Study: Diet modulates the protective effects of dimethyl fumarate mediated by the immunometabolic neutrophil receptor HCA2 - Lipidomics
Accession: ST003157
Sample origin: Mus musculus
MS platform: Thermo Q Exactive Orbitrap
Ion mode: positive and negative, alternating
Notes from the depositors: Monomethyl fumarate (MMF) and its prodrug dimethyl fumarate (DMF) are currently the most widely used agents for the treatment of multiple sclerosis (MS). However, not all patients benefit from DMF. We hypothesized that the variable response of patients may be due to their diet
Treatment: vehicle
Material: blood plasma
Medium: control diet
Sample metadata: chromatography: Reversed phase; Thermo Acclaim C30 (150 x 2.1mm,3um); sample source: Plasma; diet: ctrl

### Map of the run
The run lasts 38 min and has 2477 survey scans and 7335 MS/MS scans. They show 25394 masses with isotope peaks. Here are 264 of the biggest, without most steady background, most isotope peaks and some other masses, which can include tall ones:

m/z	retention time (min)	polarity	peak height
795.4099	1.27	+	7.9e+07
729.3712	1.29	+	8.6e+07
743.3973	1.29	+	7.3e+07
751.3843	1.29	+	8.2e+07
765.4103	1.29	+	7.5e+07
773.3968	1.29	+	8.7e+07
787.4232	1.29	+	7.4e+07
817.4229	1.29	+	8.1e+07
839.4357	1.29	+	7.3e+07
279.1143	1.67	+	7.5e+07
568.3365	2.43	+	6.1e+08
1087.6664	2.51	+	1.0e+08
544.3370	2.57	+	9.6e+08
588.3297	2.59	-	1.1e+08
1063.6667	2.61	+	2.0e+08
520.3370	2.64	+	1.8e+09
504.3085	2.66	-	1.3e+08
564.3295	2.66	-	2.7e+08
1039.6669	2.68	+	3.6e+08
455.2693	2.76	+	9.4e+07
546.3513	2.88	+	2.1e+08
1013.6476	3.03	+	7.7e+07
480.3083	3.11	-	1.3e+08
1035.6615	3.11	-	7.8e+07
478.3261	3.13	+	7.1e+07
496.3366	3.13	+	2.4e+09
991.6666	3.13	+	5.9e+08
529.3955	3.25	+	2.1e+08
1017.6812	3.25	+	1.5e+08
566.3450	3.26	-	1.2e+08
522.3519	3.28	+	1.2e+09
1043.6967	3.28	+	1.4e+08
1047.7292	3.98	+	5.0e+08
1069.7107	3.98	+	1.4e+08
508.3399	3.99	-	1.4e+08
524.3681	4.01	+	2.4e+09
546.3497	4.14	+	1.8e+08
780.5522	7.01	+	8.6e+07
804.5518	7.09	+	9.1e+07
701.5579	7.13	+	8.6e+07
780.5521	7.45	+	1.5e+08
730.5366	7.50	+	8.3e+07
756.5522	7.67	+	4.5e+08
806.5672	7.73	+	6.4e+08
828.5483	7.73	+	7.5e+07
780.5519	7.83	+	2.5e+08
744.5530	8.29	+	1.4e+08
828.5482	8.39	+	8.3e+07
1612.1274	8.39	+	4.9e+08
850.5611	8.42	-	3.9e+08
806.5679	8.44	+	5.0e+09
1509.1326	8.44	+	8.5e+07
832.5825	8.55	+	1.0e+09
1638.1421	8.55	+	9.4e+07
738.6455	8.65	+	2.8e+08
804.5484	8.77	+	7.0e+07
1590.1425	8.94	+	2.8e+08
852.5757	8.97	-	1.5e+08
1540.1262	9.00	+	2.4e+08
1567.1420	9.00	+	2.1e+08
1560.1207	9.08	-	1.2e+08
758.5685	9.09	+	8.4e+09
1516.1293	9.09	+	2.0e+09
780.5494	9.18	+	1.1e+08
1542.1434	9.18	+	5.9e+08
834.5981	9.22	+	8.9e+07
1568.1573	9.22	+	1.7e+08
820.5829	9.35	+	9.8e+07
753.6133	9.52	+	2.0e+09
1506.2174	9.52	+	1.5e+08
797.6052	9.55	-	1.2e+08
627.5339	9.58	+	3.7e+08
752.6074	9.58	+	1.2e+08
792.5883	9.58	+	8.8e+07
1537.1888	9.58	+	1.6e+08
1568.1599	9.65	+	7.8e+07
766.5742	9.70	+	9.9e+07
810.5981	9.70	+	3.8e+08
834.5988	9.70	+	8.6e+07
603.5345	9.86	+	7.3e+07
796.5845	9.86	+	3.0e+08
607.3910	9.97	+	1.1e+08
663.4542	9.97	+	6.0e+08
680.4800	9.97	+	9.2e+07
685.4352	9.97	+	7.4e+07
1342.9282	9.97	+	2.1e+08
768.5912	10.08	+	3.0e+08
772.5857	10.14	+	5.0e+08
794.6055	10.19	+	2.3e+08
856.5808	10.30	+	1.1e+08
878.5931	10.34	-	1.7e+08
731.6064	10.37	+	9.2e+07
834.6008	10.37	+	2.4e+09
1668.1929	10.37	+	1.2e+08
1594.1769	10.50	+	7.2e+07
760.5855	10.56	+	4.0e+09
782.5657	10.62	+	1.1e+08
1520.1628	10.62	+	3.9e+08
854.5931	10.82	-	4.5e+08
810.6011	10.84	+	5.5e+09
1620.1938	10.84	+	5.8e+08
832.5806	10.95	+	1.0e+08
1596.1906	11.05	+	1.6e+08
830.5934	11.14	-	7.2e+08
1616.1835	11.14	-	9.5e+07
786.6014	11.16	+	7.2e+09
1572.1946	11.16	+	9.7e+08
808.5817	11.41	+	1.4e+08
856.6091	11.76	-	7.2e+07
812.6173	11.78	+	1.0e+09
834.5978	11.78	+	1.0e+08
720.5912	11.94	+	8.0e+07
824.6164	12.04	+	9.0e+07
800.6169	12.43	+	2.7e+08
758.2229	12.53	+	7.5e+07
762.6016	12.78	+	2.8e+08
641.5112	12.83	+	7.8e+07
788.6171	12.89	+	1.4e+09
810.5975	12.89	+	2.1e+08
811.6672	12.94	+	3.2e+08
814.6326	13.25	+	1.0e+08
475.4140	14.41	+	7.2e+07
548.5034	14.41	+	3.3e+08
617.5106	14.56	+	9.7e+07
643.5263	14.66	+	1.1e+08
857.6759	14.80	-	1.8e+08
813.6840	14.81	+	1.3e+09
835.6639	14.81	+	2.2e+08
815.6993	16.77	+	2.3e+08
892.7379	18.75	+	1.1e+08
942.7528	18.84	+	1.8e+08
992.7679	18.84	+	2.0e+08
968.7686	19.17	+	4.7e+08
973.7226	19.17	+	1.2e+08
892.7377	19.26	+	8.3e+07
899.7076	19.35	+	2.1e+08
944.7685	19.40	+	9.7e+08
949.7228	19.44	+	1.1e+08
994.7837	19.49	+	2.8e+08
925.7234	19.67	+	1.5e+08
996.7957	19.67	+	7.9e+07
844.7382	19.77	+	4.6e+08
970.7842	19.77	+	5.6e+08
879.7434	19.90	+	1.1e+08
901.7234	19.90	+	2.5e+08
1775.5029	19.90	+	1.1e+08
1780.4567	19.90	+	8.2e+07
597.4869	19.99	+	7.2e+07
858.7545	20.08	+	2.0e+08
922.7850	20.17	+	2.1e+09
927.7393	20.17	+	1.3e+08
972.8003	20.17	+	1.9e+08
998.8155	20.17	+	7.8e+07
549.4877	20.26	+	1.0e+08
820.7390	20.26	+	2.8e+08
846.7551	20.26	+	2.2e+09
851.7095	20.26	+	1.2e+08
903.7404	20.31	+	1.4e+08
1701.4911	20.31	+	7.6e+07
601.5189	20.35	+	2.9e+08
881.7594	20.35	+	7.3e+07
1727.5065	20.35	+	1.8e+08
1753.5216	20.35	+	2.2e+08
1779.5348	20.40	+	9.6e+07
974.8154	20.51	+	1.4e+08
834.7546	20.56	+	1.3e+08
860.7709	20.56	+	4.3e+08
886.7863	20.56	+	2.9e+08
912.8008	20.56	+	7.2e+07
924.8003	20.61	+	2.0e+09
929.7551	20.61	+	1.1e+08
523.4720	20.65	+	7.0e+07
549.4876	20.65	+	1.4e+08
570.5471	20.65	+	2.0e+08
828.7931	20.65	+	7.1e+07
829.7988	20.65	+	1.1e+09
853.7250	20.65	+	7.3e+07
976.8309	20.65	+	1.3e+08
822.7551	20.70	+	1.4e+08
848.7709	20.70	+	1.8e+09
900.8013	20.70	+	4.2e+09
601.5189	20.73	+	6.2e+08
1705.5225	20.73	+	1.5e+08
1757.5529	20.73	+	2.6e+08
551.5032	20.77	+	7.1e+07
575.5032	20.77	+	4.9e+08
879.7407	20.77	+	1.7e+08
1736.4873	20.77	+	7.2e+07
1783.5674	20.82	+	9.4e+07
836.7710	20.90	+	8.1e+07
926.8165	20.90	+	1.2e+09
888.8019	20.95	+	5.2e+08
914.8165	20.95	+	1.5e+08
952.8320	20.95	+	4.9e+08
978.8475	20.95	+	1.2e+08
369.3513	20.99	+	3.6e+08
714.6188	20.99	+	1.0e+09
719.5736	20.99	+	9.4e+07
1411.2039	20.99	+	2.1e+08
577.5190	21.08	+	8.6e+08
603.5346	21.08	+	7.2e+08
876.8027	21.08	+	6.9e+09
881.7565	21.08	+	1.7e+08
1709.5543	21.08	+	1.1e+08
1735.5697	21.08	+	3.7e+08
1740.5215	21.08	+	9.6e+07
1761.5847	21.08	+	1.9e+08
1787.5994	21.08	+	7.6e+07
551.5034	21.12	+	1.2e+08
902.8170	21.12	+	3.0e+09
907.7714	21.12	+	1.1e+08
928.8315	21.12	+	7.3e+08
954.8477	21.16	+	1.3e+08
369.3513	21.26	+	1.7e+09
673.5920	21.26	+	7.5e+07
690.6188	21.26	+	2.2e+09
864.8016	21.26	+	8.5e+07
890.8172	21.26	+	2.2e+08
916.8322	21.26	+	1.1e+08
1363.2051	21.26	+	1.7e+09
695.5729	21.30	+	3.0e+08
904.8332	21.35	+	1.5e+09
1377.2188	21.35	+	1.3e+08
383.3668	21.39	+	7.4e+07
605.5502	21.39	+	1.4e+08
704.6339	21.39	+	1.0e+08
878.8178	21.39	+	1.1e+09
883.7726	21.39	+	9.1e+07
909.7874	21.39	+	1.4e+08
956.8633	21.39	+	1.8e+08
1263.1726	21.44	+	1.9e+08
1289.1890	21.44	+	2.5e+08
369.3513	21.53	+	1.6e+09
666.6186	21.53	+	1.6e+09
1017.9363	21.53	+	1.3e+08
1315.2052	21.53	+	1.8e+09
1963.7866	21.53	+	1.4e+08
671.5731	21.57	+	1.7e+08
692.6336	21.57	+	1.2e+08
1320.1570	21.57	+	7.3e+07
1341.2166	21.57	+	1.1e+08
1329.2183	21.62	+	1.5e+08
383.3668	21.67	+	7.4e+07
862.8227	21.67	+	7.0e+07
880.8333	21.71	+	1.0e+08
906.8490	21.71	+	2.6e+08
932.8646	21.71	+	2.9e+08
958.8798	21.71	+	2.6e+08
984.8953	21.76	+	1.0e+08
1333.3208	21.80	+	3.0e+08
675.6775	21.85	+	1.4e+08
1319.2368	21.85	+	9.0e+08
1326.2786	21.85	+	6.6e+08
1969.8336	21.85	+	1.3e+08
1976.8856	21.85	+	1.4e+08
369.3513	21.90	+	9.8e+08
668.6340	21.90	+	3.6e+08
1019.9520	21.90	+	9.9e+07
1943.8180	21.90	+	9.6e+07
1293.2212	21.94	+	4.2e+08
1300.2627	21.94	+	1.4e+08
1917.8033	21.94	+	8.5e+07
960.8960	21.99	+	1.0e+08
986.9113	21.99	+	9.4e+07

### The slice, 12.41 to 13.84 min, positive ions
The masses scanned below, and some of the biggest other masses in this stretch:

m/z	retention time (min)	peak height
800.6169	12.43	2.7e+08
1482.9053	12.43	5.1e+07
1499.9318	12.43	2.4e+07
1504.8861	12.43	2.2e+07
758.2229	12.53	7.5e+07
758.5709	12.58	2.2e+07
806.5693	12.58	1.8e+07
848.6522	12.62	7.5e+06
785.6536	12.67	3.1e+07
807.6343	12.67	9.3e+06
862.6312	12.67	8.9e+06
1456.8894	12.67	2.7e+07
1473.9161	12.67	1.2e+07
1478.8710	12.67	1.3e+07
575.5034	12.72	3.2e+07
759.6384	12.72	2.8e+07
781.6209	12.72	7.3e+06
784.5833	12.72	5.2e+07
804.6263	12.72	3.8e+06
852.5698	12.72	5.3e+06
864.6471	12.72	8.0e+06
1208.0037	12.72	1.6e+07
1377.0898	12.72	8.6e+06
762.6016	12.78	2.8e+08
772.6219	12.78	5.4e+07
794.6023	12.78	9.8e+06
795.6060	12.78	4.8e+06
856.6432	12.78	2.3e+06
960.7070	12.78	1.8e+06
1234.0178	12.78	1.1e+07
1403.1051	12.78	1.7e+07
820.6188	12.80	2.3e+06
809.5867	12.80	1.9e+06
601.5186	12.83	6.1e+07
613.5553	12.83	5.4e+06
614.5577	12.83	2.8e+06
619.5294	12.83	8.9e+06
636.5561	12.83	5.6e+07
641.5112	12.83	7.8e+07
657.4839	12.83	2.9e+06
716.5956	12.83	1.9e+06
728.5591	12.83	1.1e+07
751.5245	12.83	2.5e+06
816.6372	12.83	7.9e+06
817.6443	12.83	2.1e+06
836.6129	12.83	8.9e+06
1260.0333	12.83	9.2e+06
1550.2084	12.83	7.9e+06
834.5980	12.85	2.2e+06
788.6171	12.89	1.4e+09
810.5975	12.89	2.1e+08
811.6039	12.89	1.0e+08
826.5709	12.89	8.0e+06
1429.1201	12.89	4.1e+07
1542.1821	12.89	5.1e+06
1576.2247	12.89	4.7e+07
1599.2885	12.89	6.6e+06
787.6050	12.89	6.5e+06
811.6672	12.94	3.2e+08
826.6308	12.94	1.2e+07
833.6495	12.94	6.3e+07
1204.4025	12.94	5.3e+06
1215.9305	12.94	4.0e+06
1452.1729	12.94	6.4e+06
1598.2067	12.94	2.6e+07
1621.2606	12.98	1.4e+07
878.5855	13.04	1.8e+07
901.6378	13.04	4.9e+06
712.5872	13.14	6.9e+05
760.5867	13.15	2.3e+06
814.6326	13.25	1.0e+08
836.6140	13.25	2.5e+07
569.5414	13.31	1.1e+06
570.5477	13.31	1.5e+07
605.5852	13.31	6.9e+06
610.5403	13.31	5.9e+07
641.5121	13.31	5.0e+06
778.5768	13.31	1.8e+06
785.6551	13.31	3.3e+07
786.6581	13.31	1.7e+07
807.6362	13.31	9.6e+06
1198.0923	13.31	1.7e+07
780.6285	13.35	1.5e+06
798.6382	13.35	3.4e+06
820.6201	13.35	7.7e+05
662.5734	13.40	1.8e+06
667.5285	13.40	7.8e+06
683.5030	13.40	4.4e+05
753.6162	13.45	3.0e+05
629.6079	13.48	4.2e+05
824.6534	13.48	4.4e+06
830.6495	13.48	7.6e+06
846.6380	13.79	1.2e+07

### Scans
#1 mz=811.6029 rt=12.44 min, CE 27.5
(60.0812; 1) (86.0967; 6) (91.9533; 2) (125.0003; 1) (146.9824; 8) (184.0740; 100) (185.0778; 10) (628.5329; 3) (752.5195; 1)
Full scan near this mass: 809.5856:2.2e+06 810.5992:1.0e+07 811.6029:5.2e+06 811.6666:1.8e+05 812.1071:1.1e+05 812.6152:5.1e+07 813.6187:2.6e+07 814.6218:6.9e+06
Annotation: Probably PC 38:4, C46H84NO8P, as [M+H]+. The selected precursor is its M+1 isotope peak. Estimated probability 0.88.

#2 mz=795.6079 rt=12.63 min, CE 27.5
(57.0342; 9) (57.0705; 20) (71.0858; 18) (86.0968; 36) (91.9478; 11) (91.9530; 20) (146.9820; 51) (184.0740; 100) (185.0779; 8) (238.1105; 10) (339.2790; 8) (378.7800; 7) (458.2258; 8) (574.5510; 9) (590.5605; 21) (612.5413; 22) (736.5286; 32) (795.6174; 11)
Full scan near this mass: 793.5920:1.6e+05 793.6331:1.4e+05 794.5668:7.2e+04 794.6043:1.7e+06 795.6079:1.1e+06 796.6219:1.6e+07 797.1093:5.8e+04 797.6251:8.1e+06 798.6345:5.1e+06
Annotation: Ion formula probably C44H86NNaO7P+. Estimated probability 0.80. Likely class: Glycerophospholipids. The selected precursor is its M+1 isotope peak.

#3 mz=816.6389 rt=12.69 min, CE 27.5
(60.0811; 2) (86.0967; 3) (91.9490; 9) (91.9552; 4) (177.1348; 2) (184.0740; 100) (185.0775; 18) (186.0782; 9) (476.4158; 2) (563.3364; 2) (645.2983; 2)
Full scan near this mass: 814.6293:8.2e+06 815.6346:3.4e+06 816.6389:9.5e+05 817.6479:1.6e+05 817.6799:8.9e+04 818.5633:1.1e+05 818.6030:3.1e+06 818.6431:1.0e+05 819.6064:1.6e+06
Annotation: A weak lead: PC 38:2, C46H88NO8P, [M+H]+. The selected precursor is its M+2 isotope peak. Estimated probability 0.70.

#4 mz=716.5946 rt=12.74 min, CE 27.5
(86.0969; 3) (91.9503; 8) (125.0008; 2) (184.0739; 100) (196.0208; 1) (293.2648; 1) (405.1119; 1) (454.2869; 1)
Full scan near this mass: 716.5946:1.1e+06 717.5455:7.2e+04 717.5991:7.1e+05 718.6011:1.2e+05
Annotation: Probably PC O-33:0, C41H84NO7P, as [M+H-H2O]+. Estimated probability 0.71.
Assigned peaks:
- 184.0739: C5H15NO4P+

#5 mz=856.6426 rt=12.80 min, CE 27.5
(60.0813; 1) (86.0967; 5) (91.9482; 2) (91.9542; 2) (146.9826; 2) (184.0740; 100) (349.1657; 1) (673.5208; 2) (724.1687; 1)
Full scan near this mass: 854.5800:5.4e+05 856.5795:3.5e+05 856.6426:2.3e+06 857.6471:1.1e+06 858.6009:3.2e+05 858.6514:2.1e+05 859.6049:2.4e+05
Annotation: A weak lead: PC 40:3;O, C48H90NO9P, [M+H]+. Estimated probability 0.64.
Assigned peaks:
- 86.0967: C5H12N+
- 184.0740: C5H15NO4P+

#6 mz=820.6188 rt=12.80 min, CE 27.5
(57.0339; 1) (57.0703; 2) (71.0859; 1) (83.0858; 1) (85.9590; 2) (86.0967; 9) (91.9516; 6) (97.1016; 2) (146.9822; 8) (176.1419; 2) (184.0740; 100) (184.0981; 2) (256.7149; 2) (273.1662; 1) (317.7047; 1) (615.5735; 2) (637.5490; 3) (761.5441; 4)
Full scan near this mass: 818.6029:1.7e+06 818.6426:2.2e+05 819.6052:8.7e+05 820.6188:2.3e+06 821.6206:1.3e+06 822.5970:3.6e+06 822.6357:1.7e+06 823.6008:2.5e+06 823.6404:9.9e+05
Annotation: Likely formula C48H86NO7P ([M+H]+, ion C48H87NO7P+). Estimated probability 0.79. Likely class: Glycerophospholipids. A better scan would help confirm this.
Assigned peaks:
- 86.0967: C5H12N+
- 184.0740: C5H15NO4P+

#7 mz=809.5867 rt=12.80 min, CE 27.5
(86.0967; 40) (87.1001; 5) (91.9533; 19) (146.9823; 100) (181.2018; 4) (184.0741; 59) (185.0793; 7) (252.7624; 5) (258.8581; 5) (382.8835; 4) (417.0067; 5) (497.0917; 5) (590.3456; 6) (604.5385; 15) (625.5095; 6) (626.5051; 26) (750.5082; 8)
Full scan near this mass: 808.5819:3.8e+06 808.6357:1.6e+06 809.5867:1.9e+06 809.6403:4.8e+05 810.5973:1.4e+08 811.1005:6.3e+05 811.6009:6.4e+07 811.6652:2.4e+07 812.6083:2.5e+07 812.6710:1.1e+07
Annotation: Ion formula probably C44H84NNaO8P+. The selected precursor is its M+1 isotope peak. Estimated probability 0.55.

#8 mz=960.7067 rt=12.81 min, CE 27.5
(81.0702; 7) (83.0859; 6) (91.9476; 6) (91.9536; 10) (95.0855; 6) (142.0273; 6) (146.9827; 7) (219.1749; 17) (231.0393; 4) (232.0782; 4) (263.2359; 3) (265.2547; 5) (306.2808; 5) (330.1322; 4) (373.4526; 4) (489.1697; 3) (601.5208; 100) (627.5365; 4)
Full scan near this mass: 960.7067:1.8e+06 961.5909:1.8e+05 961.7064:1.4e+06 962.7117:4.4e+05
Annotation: Small ions: 95.0855 C7H11+, 83.0859 C6H11+, 81.0702 C6H9+. Formula: undetermined. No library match.

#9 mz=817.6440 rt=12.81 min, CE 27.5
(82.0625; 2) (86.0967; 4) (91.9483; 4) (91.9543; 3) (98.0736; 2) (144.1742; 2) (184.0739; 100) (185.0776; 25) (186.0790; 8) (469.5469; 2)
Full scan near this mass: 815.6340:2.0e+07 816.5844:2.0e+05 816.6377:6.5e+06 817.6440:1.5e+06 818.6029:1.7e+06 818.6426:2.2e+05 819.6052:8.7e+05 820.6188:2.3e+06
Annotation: Ion formula probably C45H90N2O8P+.
Assigned peaks:
- 184.0739: C5H15NO4P+

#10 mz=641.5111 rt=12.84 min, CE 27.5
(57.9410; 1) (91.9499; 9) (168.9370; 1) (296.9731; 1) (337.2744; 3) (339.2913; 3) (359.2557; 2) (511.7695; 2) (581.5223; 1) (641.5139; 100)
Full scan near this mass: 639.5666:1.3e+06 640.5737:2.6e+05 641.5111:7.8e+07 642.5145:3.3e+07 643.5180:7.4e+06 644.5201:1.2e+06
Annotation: Ion formula C39H70NaO5+; adduct and structure open. Another ion of the same compound would help confirm this.

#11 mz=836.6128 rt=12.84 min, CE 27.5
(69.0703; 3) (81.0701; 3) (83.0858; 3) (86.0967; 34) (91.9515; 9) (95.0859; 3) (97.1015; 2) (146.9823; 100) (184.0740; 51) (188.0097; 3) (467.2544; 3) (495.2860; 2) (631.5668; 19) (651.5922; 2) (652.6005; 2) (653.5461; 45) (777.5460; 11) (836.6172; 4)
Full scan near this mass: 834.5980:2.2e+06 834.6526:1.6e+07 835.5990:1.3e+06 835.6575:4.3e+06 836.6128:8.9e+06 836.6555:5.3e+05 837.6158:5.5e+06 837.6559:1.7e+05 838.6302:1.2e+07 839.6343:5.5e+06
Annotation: Likely formula C46H88NO8P ([M+Na]+, ion C46H88NNaO8P+). Estimated probability 0.85. Likely class: Glycerophospholipids.
Assigned peaks:
- 86.0967: C5H12N+
- 146.9823: C2H5NaO4P+
- 777.5460: C43H79NaO8P+ (C3H9N lost)
- 836.6172: C46H88NNaO8P+ (precursor)

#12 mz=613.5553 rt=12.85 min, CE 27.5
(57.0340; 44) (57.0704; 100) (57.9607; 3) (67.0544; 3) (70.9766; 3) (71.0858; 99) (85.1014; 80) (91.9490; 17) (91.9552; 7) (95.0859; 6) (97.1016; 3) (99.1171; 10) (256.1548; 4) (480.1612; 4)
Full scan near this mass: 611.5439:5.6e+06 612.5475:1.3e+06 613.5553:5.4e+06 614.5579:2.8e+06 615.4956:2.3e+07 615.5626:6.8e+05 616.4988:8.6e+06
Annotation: Tentative formulas, best first: C41H73O3+ 0.83. Top candidate: [M+H]+ of C41H72O3. If C41H73O3+: assigned product ions: 99.1171 C7H15+, 95.0859 C7H11+, 85.1014 C6H13+, 71.0858 C5H11+, 57.0704 C4H9+, 57.0340 C3H5O+. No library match.

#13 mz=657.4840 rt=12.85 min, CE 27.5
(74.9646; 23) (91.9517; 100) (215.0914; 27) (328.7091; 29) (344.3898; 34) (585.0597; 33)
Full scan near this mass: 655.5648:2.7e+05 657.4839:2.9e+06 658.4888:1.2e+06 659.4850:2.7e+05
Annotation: Appears at about the same time as scan 10, and the two masses fit one molecule, C39H70O5, as [M+Na]+ there and [M+K]+ here. The ion is then C39H70KO5+.

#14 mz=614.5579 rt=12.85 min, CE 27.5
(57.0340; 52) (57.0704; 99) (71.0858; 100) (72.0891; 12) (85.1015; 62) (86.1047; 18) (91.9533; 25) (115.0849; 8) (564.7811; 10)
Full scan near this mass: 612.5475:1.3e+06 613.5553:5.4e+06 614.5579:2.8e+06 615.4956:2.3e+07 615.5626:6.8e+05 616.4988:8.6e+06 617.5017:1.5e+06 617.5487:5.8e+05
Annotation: Small ions: 85.1015 C6H13+, 71.0858 C5H11+, 57.0704 C4H9+, 57.0340 C3H5O+. Formula: undetermined. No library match.

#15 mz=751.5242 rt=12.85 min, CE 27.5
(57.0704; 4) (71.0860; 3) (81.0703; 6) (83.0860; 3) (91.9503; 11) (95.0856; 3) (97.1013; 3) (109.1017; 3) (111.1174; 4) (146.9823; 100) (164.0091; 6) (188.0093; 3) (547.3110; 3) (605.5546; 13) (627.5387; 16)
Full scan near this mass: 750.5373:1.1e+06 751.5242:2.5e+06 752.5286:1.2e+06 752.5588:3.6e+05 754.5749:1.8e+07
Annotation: Small ions: 81.0703 C6H9+. Tentative formulas, best first: C41H77NaO8P+ 0.38. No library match.

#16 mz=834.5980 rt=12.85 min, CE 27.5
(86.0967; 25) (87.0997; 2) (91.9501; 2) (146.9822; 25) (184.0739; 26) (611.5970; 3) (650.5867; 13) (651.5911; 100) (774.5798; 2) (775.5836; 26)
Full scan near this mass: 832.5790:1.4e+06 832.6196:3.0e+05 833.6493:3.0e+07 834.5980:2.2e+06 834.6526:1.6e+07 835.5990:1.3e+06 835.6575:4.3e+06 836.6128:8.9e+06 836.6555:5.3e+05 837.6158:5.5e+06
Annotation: Likely formula C46H86NO8P ([M+Na]+, ion C46H86NNaO8P+). Estimated probability 0.78. Likely class: Glycerophospholipids. A better scan would help confirm this. The spectrum may be mixed.
Assigned peaks:
- 86.0967: C5H12N+
- 146.9822: C2H5NaO4P+
- 775.5836: C44H83NNaO6P+•

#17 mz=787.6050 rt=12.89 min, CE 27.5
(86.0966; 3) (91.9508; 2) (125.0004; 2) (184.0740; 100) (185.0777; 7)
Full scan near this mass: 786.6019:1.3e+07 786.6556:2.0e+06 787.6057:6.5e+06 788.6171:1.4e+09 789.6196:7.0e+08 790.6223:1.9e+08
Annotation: Ion formula C44H85NO8P+; adduct and structure open. Estimated probability 0.98. Likely class: Glycerophospholipids. The selected precursor is its M+1 isotope peak.

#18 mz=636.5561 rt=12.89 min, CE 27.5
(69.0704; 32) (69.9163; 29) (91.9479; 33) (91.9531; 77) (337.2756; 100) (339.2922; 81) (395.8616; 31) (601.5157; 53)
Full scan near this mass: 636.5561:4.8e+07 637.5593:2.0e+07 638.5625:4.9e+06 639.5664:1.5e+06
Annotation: Appears at about the same time as scan 10, and together they fit one molecule, C39H70O5, as [M+Na]+ there and [M+NH4]+ here. Lipid: DG 18:1_18:2 (C39H70O5, [M+NH4]+).
Assigned peaks:
- 69.0704: C5H9+
- 337.2756: C21H37O3+
- 339.2922: C21H39O3+

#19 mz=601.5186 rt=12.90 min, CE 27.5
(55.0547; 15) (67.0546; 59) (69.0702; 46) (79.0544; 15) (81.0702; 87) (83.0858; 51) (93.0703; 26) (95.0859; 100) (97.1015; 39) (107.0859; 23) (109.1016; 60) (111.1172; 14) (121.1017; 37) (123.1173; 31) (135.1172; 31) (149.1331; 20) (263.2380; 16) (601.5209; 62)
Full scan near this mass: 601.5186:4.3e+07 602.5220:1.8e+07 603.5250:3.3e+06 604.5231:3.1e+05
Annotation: Likely formula C39H70O5 ([M+H-H2O]+, ion C39H69O4+). Estimated probability 0.90. Likely class: Glycerolipids.
Assigned peaks:
- 55.0547: C4H7+
- 67.0546: C5H7+
- 69.0702: C5H9+
- 79.0544: C6H7+
- 81.0702: C6H9+
- 83.0858: C6H11+
- 93.0703: C7H9+
- 95.0859: C7H11+
- 97.1015: C7H13+
- 107.0859: C8H11+
- 109.1016: C8H13+
- 111.1172: C8H15+
- 121.1017: C9H13+
- 123.1173: C9H15+
- 135.1172: C10H15+
- 149.1331: C11H17+
- 263.2380: C18H31O+
- 601.5209: C39H69O4+ (precursor)

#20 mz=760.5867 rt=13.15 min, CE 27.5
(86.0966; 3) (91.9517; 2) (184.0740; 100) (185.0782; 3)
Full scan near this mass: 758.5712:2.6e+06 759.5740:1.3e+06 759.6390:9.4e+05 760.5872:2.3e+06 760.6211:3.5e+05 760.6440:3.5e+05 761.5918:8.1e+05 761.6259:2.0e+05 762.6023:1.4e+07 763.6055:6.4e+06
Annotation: Likely formula C42H82NO8P ([M+H]+, ion C42H83NO8P+). Estimated probability 0.90. Likely class: Glycerophospholipids.
Assigned peaks:
- 184.0740: C5H15NO4P+

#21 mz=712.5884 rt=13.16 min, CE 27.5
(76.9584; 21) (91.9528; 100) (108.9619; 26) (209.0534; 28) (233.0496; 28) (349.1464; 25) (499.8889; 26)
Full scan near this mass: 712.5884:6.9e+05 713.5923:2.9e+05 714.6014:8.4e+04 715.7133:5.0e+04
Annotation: Ion formula probably C45H78NO5+. Some main peaks are unassigned, so the spectrum may be mixed.

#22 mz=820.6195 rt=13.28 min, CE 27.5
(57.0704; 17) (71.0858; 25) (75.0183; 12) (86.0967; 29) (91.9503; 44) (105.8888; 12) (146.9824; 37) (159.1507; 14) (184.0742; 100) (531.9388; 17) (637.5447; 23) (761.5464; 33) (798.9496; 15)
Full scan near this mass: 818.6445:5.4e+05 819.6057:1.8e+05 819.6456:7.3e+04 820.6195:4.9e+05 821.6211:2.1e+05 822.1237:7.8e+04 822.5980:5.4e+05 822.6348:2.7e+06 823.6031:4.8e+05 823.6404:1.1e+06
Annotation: [M+H]+ of PC O-40:6, C48H86NO7P. Estimated probability 1.00.
Assigned peaks:
- 57.0704: C4H9+
- 71.0858: C5H11+
- 86.0967: C5H12N+
- 184.0742: C5H15NO4P+
- 761.5464: C45H78O7P+ (C3H9N lost)

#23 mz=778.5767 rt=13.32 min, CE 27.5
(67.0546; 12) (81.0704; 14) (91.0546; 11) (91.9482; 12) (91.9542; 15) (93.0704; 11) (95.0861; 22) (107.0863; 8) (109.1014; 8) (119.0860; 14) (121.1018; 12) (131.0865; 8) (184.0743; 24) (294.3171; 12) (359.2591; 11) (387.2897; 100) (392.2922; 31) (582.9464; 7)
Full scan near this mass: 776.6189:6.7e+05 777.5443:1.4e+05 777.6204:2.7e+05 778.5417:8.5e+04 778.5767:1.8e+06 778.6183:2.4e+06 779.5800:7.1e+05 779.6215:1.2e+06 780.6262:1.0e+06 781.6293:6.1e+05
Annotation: Tentative: PE O-40:6 (C45H80NO7P, [M+H]+). Only the total of carbons and double bonds is known. Belongs to ether phosphatidylethanolamine.
Assigned peaks:
- 91.0546: C7H7+
- 93.0704: C7H9+
- 95.0861: C7H11+
- 107.0863: C8H11+
- 109.1014: C8H13+
- 119.0860: C9H11+
- 121.1018: C9H13+
- 131.0865: C10H11+
- 184.0743: C5H15NO4P+
- 294.3171: C20H40N+
- 387.2897: C25H39O3+
- 392.2922: C20H43NO4P+

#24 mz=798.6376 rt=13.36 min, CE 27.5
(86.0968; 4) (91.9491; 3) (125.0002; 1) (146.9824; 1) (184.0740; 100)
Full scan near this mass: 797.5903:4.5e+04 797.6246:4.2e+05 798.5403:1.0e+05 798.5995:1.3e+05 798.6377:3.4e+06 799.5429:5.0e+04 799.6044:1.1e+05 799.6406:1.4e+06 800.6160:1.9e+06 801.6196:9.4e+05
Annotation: [M+H]+ of PC O-38:3, C46H88NO7P (rule-based lipid annotation).
Assigned peaks:
- 184.0740: C5H15NO4P+

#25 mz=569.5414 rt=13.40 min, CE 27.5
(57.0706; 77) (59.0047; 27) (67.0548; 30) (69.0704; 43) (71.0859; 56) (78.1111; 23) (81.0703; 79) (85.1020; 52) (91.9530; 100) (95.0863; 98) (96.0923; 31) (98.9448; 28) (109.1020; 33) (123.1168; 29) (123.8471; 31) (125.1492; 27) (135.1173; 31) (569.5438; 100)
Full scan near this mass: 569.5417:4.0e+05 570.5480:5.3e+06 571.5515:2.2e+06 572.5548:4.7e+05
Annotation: Small ions: 135.1173 C10H15+, 123.1168 C9H15+, 109.1020 C8H13+, 95.0863 C7H11+, 85.1020 C6H13+, 81.0703 C6H9+, 71.0859 C5H11+, 69.0704 C5H9+, 67.0548 C5H7+, 57.0706 C4H9+. Formula: undetermined. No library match.

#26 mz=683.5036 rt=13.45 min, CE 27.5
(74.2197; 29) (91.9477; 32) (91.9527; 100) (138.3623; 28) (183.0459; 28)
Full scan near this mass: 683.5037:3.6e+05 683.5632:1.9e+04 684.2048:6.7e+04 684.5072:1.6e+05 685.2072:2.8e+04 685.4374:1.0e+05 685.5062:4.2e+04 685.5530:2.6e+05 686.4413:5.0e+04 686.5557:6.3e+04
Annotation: Ion formula probably C41H72KO5+. Another ion of the same compound would help confirm this. Some main peaks are unassigned, so the spectrum may be mixed.

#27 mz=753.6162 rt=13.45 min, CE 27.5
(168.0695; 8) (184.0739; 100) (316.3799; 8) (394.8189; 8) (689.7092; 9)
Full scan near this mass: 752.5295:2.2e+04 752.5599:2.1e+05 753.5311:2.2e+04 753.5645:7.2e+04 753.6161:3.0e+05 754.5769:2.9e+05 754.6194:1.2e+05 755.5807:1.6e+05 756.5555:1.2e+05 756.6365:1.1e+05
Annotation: Tentative formulas, best first: C45H86O6P+ 0.16. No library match.

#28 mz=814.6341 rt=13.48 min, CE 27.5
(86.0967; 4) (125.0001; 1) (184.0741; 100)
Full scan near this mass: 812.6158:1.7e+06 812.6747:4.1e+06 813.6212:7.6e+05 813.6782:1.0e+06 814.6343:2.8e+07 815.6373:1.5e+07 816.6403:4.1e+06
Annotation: Likely formula C46H88NO8P ([M+H]+, ion C46H89NO8P+). Estimated probability 0.90. Likely class: Glycerophospholipids.
Assigned peaks:
- 184.0741: C5H15NO4P+

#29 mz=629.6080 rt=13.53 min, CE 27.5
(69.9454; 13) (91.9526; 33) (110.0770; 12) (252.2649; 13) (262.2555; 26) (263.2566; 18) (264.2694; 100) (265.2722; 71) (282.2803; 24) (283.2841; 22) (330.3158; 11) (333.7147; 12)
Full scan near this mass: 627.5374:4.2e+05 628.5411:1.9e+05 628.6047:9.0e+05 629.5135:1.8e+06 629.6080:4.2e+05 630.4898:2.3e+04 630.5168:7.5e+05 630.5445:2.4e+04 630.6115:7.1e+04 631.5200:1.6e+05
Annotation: Ion formula C42H78NO2+; adduct and structure open. The selected precursor is its M+1 isotope peak. The spectrum may be mixed.

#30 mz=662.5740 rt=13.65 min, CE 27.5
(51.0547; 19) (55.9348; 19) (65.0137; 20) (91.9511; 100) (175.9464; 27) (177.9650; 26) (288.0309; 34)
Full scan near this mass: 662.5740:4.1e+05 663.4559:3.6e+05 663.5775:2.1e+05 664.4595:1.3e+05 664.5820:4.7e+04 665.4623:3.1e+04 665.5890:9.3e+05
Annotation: Comes out with scan 26, and the two masses fit one molecule, C41H72O5, as [M+K]+ there and [M+NH4]+ here. Without that clue: Likely inorganic or metal-containing ion. Estimated probability 0.65.

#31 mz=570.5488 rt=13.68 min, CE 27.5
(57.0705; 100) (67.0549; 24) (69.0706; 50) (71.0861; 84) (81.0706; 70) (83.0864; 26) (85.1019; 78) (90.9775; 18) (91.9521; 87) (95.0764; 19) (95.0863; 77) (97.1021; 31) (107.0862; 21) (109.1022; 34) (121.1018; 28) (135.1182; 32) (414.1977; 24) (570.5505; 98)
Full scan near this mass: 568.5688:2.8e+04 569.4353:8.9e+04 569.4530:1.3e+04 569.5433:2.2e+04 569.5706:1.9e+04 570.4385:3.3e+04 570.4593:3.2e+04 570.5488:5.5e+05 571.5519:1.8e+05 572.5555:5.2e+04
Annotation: Small ions: 135.1182 C10H15+, 121.1018 C9H13+, 109.1022 C8H13+, 107.0862 C8H11+, 97.1021 C7H13+, 95.0863 C7H11+, 85.1019 C6H13+, 83.0864 C6H11+, 81.0706 C6H9+, 71.0861 C5H11+, 69.0706 C5H9+, 67.0549 C5H7+, 57.0705 C4H9+. Formula: undetermined. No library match.

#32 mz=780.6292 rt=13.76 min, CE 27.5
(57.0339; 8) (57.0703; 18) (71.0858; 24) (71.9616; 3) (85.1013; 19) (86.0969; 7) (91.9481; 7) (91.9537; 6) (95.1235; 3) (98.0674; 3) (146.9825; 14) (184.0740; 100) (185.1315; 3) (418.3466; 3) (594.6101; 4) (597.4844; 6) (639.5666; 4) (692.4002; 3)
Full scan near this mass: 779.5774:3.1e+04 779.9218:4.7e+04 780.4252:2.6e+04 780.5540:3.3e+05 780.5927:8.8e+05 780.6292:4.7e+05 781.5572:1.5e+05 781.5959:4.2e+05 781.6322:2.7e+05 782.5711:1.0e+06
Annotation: Ion formula probably C46H87NO6P+. Another ion of the same compound would help confirm this. Estimated probability 0.80. The spectrum may be mixed.
Assigned peaks:
- 57.0339: C3H5O+
- 57.0703: C4H9+
- 71.0858: C5H11+
- 85.1013: C6H13+
- 86.0969: C5H12N+
- 184.0740: C5H15NO4P+

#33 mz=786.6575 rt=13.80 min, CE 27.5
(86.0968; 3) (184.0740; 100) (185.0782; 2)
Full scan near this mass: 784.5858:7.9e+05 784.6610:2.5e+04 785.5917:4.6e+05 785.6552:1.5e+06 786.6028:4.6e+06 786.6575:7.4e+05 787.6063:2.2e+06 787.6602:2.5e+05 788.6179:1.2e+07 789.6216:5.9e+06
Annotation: Probably SM 40:2;O2, C45H89N2O6P, as [M+H]+. The selected precursor is its M+1 isotope peak. Estimated probability 0.83. The spectrum may be mixed.

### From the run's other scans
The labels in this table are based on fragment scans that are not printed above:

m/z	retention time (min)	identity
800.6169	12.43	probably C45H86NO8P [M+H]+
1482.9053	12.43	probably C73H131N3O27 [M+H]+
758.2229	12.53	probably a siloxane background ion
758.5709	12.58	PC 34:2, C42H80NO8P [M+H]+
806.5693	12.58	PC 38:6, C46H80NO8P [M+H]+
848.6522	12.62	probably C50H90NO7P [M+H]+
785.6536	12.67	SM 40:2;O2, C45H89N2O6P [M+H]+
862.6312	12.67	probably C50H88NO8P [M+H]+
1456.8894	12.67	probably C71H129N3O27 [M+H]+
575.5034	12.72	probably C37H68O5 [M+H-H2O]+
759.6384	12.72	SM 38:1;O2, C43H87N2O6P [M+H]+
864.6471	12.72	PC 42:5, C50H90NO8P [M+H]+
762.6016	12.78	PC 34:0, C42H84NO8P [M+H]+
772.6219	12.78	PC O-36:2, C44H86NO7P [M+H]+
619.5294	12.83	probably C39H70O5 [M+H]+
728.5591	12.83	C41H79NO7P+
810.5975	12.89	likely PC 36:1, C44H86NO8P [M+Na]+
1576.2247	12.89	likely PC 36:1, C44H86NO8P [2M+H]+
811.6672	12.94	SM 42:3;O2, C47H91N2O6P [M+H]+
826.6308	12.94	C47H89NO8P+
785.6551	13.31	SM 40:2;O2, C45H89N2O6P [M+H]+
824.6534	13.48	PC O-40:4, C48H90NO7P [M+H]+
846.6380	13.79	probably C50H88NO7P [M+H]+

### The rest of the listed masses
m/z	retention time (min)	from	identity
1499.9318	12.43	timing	probably [M+NH4]+ of the molecule that gives 1482.9053 (C73H131N3O27)
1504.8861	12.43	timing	probably [M+Na]+ of the molecule that gives 1482.9053 (C73H131N3O27)
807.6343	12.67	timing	probably [M+Na]+ of the molecule that gives 785.6536 (SM 40:2;O2)
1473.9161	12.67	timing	probably [M+NH4]+ of the molecule that gives 1456.8894 (C71H129N3O27)
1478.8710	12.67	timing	probably [M+Na]+ of the molecule that gives 1456.8894 (C71H129N3O27)
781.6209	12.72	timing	probably [M+Na]+ of the molecule that gives 759.6384 (SM 38:1;O2)
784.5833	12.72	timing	probably [M+Na]+ of the molecule that gives 762.6016 (PC 34:0)
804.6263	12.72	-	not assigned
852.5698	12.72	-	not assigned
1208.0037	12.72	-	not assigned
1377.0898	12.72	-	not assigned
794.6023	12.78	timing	probably [M+Na]+ of the molecule that gives 772.6219 (PC O-36:2)
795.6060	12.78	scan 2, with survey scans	probably an isotope peak of 794.6023
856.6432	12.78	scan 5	tentatively PC 40:3;O, C48H90NO9P [M+H]+
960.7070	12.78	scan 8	not assigned
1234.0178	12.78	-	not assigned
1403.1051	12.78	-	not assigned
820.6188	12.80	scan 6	probably C48H86NO7P [M+H]+
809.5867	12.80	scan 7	perhaps an isotope peak of C44H84NNaO8P+
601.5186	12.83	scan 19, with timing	probably [M+H-H2O]+ of the molecule that gives 619.5294 (C39H70O5)
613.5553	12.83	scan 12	not assigned
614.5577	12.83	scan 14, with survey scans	probably an isotope peak of 613.5553
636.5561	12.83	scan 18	DG 18:1_18:2, C39H70O5 [M+NH4]+
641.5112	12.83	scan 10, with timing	probably [M+Na]+ of the molecule that gives 636.5561 (DG 18:1_18:2)
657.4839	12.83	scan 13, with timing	probably [M+K]+ of the molecule that gives 636.5561 (DG 18:1_18:2)
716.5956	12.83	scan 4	likely PC O-33:0, C41H84NO7P [M+H-H2O]+
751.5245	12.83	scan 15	not assigned
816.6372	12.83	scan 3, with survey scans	probably an isotope peak of 814.6304
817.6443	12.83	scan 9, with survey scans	probably an isotope peak of 814.6304, and not the ion that its scan alone suggests
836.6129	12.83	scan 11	probably C46H88NO8P [M+Na]+
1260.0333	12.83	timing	probably [2M+Na]+ of the molecule that gives 636.5561 (DG 18:1_18:2)
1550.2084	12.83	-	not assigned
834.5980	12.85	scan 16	probably C46H86NO8P [M+Na]+ (the spectrum may be mixed)
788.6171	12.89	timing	probably [M+H]+ of the molecule that gives 810.5975 (likely PC 36:1)
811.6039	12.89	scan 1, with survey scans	probably an isotope peak of 810.5975
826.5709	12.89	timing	probably [M+K]+ of the molecule that gives 810.5975 (likely PC 36:1)
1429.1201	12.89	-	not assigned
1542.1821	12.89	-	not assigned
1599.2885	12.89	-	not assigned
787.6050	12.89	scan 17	perhaps an isotope peak of C44H85NO8P+
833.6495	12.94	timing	probably [M+Na]+ of the molecule that gives 811.6672 (SM 42:3;O2)
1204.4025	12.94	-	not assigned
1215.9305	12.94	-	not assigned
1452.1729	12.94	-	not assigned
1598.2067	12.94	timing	probably [2M+Na]+ of the molecule that gives 810.5975 (likely PC 36:1)
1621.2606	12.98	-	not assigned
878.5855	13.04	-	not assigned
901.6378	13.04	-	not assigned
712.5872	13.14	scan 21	tentatively C45H78NO5+ (the spectrum may be mixed)
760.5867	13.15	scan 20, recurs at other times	probably C42H82NO8P [M+H]+ (perhaps background, or a peak's tail)
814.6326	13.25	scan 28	probably C46H88NO8P [M+H]+
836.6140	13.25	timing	probably [M+Na]+ of the molecule that gives 814.6326 (C46H88NO8P)
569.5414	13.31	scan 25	not assigned
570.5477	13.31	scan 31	not assigned
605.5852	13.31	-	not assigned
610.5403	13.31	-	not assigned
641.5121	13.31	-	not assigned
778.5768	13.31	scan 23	tentatively PE O-40:6 or an isomer, C45H80NO7P [M+H]+
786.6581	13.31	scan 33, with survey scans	probably an isotope peak of 785.6551
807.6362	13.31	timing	probably [M+Na]+ of the molecule that gives 785.6551 (SM 40:2;O2)
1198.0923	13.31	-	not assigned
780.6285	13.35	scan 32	tentatively C46H87NO6P+ (the spectrum may be mixed)
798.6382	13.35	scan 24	PC O-38:3, C46H88NO7P [M+H]+
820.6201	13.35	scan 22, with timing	PC O-40:6, C48H86NO7P [M+H]+, though it may just be [M+Na]+ of the molecule that gives 798.6382 (PC O-38:3)
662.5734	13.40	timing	probably [M+NH4]+ of the molecule that gives 683.5030 (tentatively C41H72O5)
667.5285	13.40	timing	probably [M+Na]+ of the molecule that gives 683.5030 (tentatively C41H72O5)
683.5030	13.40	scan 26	tentatively C41H72KO5+ (the spectrum may be mixed), which with 667.5285 and 662.5734 fits [M+K]+ of C41H72O5
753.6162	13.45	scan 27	not assigned
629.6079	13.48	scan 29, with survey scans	probably an isotope peak of 628.6045
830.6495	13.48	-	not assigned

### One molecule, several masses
- At 12.43 min, 3 masses probably come from one molecule, C73H131N3O27: 1482.9053 [M+H]+, 1504.8861 [M+Na]+ and 1499.9318 [M+NH4]+.
- At 12.67 min, 2 masses probably come from one molecule, SM 40:2;O2 (C45H89N2O6P): 785.6536 [M+H]+ and 807.6343 [M+Na]+.
- At 12.67 min, 3 masses probably come from one molecule, C71H129N3O27: 1456.8894 [M+H]+, 1478.8710 [M+Na]+ and 1473.9161 [M+NH4]+.
- At 12.72 min, 2 masses probably come from one molecule, SM 38:1;O2 (C43H87N2O6P): 759.6384 [M+H]+ and 781.6209 [M+Na]+.
- At 12.78 min, 2 masses probably come from one molecule, PC 34:0 (C42H84NO8P): 762.6016 [M+H]+ and 784.5833 [M+Na]+.
- At 12.78 min, 2 masses probably come from one molecule, PC O-36:2 (C44H86NO7P): 772.6219 [M+H]+ and 794.6023 [M+Na]+.
- At 12.83 min, 4 masses probably come from one molecule, DG 18:1_18:2 (C39H70O5): 636.5561 [M+NH4]+, 641.5112 [M+Na]+, 657.4839 [M+K]+ and 1260.0333 [2M+Na]+.
- At 12.83 min, 2 masses probably come from one molecule, C39H70O5: 619.5294 [M+H]+ and 601.5186 [M+H-H2O]+.
- At 12.89 min, 4 masses probably come from one molecule, likely PC 36:1 (C44H86NO8P): 810.5975 [M+Na]+, 788.6171 [M+H]+, 826.5709 [M+K]+ and 1598.2067 [2M+Na]+.
- At 12.94 min, 2 masses probably come from one molecule, SM 42:3;O2 (C47H91N2O6P): 811.6672 [M+H]+ and 833.6495 [M+Na]+.
- At 13.25 min, 2 masses probably come from one molecule, C46H88NO8P: 814.6326 [M+H]+ and 836.6140 [M+Na]+.
- At 13.31 min, 2 masses probably come from one molecule, SM 40:2;O2 (C45H89N2O6P): 785.6551 [M+H]+ and 807.6362 [M+Na]+.
- At 13.40 min, 3 masses probably come from one molecule, C41H72O5: 683.5030 [M+K]+, 667.5285 [M+Na]+ and 662.5734 [M+NH4]+.